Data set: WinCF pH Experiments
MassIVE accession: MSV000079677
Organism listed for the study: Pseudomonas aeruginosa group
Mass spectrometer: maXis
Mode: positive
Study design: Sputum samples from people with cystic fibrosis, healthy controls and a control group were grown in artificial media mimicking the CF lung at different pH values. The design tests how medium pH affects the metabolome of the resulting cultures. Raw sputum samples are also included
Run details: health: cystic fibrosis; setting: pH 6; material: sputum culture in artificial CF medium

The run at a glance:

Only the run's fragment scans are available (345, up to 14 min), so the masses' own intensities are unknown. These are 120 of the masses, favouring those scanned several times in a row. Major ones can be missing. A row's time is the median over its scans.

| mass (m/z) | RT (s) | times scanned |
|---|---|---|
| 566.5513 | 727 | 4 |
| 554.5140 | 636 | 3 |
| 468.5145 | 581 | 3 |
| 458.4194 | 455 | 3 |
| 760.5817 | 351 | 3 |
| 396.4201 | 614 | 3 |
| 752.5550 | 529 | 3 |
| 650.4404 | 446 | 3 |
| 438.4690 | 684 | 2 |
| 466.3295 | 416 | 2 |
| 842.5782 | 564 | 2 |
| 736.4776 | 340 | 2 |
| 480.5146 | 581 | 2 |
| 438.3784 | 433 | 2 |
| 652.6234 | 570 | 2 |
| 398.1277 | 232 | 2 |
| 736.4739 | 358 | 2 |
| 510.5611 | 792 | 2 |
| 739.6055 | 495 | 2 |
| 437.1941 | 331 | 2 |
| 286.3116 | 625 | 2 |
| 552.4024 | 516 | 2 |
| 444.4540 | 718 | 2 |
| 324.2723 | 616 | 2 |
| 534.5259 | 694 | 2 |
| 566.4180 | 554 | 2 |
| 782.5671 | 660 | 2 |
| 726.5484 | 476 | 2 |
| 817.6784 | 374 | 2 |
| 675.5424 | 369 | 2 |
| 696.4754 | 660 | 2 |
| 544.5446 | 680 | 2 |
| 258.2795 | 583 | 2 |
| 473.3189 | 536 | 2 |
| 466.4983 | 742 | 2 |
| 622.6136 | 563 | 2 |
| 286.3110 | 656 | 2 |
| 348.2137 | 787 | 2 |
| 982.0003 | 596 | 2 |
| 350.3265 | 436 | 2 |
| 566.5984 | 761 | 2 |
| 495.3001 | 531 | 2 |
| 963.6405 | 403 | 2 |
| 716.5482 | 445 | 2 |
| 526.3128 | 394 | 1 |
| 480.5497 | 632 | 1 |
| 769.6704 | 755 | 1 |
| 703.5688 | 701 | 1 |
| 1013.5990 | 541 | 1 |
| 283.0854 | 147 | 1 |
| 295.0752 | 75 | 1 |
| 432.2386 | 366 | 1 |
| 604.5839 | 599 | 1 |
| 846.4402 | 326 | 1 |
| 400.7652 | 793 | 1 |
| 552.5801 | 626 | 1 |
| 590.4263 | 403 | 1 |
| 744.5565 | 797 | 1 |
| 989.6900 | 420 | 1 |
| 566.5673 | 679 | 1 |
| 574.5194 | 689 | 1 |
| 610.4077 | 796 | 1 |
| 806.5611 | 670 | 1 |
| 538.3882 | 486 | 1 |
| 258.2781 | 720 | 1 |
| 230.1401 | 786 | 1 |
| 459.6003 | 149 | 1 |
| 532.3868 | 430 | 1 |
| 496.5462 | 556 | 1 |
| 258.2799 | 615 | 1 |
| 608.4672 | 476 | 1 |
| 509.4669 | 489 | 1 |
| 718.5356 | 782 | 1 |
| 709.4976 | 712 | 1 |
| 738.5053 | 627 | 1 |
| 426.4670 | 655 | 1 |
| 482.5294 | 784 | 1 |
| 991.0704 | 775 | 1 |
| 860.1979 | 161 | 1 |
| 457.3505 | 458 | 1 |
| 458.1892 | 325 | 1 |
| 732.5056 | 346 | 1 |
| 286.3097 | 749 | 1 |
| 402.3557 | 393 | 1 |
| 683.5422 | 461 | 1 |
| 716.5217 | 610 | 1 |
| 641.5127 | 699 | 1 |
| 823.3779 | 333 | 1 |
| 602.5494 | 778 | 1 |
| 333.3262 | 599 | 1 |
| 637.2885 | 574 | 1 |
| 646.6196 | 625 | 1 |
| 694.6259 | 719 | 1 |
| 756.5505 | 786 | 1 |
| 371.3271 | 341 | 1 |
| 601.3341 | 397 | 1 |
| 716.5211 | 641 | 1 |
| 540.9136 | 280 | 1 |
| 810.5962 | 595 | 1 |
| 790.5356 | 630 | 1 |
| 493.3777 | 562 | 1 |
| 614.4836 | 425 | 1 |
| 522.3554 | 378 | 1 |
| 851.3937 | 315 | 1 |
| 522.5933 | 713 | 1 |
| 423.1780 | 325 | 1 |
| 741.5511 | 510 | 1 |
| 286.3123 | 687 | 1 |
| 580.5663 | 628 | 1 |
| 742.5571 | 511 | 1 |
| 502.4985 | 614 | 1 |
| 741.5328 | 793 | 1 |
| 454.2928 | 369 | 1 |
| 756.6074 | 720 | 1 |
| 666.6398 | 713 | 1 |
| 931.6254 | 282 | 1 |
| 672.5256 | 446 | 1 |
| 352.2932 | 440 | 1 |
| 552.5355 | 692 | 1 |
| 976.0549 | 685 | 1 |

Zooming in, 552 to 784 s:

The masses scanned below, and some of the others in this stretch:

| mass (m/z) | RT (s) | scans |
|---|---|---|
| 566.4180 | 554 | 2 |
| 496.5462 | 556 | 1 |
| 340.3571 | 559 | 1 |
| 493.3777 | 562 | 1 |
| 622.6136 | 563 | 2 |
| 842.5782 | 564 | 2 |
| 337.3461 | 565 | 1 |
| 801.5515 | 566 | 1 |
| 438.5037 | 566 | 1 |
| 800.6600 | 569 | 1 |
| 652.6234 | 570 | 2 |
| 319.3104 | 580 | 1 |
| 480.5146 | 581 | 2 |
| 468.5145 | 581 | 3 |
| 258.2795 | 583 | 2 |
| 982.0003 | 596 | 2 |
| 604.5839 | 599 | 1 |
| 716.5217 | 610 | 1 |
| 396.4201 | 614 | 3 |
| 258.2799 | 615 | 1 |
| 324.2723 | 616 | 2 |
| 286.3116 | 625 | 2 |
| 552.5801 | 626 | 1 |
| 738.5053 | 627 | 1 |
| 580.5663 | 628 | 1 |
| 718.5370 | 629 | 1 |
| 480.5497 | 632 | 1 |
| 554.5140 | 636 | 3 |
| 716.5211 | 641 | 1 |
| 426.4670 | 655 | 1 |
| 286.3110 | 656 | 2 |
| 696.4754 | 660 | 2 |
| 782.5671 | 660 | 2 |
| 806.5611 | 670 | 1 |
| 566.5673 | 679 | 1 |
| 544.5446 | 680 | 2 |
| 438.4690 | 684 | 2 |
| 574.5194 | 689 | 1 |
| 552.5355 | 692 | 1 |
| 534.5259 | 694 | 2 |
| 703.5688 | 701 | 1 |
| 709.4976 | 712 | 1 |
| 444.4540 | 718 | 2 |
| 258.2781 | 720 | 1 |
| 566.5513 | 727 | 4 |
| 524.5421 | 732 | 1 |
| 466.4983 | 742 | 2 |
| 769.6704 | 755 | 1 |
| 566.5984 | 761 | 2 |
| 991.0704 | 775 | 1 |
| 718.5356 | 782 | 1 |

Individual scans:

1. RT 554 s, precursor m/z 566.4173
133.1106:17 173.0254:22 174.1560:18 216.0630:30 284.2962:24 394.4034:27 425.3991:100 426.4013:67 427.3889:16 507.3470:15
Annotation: lysophosphatidylethanolamine; LPE 24:0; C29H60NO7P; [M+H]+. The spectrum gives chain length, not branching or attachment site.
Peak assignments: 507.3470 = C26H52O7P+ (C3H9N lost); 425.3991 = C27H53O3+ (C2H8NO4P lost); 394.4034 = C26H52NO+ (C3H9O6P lost); 284.2962 = C18H38NO+; 216.0630 = C5H15NO6P+

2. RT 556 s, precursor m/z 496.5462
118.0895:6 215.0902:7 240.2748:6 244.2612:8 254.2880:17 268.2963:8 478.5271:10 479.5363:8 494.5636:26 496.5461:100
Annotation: Ion formula probably C33H70NO+. This scan alone may not settle the call.

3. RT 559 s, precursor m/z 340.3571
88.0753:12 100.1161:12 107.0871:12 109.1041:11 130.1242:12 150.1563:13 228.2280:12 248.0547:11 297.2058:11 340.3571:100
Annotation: Ion formula probably C22H46NO+. This scan alone may not settle the call.

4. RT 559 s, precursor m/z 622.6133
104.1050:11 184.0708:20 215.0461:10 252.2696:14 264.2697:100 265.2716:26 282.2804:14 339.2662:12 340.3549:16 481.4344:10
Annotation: Lipid: Cer 18:1;O2/22:0 (C40H79NO3, [M+H]+).
Peak assignments: 340.3549 = C22H46NO+; 282.2804 = C18H36NO+; 264.2697 = C18H34N+; 252.2696 = C17H34N+

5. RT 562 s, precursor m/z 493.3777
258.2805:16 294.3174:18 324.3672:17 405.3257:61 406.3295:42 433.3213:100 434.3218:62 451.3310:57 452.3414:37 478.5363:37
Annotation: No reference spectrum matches. Formula: undetermined. Mass differences fit C3H6 to 451.3310.

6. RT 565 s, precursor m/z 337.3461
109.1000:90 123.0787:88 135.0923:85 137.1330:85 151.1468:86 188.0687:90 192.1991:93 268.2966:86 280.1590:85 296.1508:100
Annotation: Ion formula probably C23H45O+. Another ion of the same compound would help confirm this. Much of the strong signal is not assigned to this ion.

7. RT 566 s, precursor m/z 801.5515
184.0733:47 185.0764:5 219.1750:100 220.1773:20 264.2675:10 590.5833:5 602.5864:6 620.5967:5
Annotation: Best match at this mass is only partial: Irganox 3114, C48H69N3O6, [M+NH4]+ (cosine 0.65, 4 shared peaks). Formula: undetermined.

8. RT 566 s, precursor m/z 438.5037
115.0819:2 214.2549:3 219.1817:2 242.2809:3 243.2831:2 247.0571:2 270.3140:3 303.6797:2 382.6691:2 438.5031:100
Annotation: Ion formula probably C30H64N+.

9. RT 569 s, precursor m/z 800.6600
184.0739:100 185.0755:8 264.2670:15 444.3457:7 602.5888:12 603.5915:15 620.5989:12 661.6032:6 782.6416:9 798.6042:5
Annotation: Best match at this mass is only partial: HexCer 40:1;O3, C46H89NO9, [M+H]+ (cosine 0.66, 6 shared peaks). Formula: undetermined. Mass differences fit C6H12O6 to 620.5989.

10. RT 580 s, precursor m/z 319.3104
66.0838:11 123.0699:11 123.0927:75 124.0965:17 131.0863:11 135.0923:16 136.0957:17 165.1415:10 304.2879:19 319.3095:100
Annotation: Ion C21H39N2+, likely [M+H]+ of C21H38N2; structure open.

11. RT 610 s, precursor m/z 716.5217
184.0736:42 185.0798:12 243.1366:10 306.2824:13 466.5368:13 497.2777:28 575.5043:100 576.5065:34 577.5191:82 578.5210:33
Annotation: Composition C39H75NO8P+; not identified further. Class: Glycerophospholipids.
Peak assignments: 577.5191 = C37H69O4+ (C2H6NO4P lost); 575.5043 = C37H67O4+ (C2H8NO4P lost); 466.5368 = C32H68N+; 184.0736 = C5H15NO4P+

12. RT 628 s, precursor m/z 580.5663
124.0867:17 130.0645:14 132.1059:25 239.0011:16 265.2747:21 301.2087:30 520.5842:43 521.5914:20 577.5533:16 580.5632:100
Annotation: Ion formula probably C37H74NO3+. Another ion of the same compound would help confirm this. Much of the strong signal is not assigned to this ion.

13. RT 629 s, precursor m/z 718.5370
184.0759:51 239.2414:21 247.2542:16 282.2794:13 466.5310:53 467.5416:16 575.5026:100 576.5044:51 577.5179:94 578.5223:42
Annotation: Composition C39H77NO8P+; not identified further.
Peak assignments: 577.5179 = C37H69O4+ (C2H8NO4P lost); 575.5026 = C37H67O4+; 466.5310 = C32H68N+; 282.2794 = C18H36NO+; 184.0759 = C12H10NO+

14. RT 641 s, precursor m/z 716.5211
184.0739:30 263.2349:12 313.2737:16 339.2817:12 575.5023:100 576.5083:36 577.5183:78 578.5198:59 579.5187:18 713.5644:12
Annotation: Composition C39H75NO8P+; not identified further. Class: Glycerophospholipids.
Peak assignments: 577.5183 = C37H69O4+ (C2H6NO4P lost); 575.5023 = C37H67O4+ (C2H8NO4P lost); 313.2737 = C19H37O3+; 263.2349 = C18H31O+; 184.0739 = C5H15NO4P+

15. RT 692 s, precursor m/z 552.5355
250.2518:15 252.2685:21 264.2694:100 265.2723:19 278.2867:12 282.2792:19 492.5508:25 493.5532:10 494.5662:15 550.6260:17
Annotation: Lipid: Cer 18:1;O2/17:0 (C35H69NO3, [M+H]+).
Peak assignments: 282.2792 = C18H36NO+; 264.2694 = C18H34N+; 252.2685 = C17H34N+; 250.2518 = C17H32N+

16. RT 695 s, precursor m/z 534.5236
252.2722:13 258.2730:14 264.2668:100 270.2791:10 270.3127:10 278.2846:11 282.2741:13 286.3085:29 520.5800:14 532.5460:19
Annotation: Fragments are those of a ceramide. Mass fits Cer 18:1;O2/17:0, C35H69NO3, as [M+H-H2O]+. Double-bond positions are not determined.
Peak assignments: 286.3085 = C18H40NO+; 278.2846 = C19H36N+; 270.2791 = C17H36NO+; 264.2668 = C18H34N+

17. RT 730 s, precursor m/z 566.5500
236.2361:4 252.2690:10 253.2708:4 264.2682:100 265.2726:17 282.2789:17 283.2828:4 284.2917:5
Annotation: Level 3: Cer 18:1;O2/18:0 | C36H71NO3 | [M+H]+.
Peak assignments: 282.2789 = C18H36NO+; 264.2682 = C18H34N+; 252.2690 = C17H34N+; 236.2361 = C16H30N+

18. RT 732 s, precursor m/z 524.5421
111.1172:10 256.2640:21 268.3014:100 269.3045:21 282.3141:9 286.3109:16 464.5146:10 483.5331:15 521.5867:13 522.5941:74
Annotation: Ion formula probably C34H70NO2+.
Peak assignments: 286.3109 = C18H40NO+; 282.3141 = C19H40N+; 268.3014 = C18H38N+; 256.2640 = C16H34NO+; 111.1172 = C8H15+

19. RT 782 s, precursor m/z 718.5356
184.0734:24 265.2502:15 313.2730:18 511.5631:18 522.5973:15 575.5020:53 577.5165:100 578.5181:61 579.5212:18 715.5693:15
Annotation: Composition C39H77NO8P+; not identified further.
Peak assignments: 577.5165 = C37H69O4+ (C2H8NO4P lost); 575.5020 = C37H67O4+; 522.5973 = C36H76N+ (C3HO8P lost); 313.2730 = C19H37O3+; 184.0734 = C5H15NO4P+

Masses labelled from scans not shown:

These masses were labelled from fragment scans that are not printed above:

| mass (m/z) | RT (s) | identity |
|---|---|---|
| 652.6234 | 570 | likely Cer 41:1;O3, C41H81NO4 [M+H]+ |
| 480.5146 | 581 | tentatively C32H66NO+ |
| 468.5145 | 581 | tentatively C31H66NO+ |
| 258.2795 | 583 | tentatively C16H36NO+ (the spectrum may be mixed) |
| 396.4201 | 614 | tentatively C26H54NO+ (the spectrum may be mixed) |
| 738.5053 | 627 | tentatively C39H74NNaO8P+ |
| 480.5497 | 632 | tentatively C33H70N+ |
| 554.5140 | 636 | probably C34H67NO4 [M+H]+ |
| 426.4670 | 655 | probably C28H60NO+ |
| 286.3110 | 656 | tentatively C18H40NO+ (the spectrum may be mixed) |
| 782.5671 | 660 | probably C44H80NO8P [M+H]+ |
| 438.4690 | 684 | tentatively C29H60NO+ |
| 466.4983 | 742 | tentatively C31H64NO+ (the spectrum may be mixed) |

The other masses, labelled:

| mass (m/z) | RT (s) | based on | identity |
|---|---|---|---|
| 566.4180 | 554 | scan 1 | LPE 24:0, C29H60NO7P [M+H]+ |
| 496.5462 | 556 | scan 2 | tentatively C33H70NO+ |
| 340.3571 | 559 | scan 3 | tentatively C22H46NO+ |
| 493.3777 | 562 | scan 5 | unassigned |
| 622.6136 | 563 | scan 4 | Cer 18:1;O2/22:0, C40H79NO3 [M+H]+ |
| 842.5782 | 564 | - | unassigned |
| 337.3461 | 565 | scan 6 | tentatively C23H45O+ (the spectrum may be mixed) |
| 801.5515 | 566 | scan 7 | unassigned |
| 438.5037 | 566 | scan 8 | tentatively C30H64N+ |
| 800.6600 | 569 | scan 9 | unassigned |
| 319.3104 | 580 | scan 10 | probably C21H38N2 [M+H]+ |
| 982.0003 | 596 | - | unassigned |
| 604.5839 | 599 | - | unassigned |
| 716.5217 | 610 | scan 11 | C39H75NO8P+ |
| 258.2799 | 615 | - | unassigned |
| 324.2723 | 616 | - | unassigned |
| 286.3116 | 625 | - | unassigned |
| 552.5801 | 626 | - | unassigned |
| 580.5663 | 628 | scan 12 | tentatively C37H74NO3+ (the spectrum may be mixed) |
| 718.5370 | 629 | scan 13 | C39H77NO8P+ |
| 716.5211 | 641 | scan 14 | C39H75NO8P+ |
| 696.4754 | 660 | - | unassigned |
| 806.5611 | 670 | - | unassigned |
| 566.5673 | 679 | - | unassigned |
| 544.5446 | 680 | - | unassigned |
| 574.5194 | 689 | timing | probably [M+Na]+ of the molecule that gives 552.5355 (Cer 18:1;O2/17:0) |
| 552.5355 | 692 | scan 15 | Cer 18:1;O2/17:0, C35H69NO3 [M+H]+ |
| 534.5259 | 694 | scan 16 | Cer 18:1;O2/17:0, C35H69NO3 [M+H-H2O]+ |
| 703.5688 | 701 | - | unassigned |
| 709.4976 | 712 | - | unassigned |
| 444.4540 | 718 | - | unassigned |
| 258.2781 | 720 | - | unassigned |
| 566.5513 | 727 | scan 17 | Cer 18:1;O2/18:0, C36H71NO3 [M+H]+ |
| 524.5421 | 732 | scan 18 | tentatively C34H70NO2+ |
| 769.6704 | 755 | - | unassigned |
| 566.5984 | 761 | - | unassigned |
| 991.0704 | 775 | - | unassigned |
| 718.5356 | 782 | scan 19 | C39H77NO8P+ |

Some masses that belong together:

- At 692 s, 2 masses probably come from one molecule, Cer 18:1;O2/17:0 (C35H69NO3): 552.5355 [M+H]+ and 574.5194 [M+Na]+.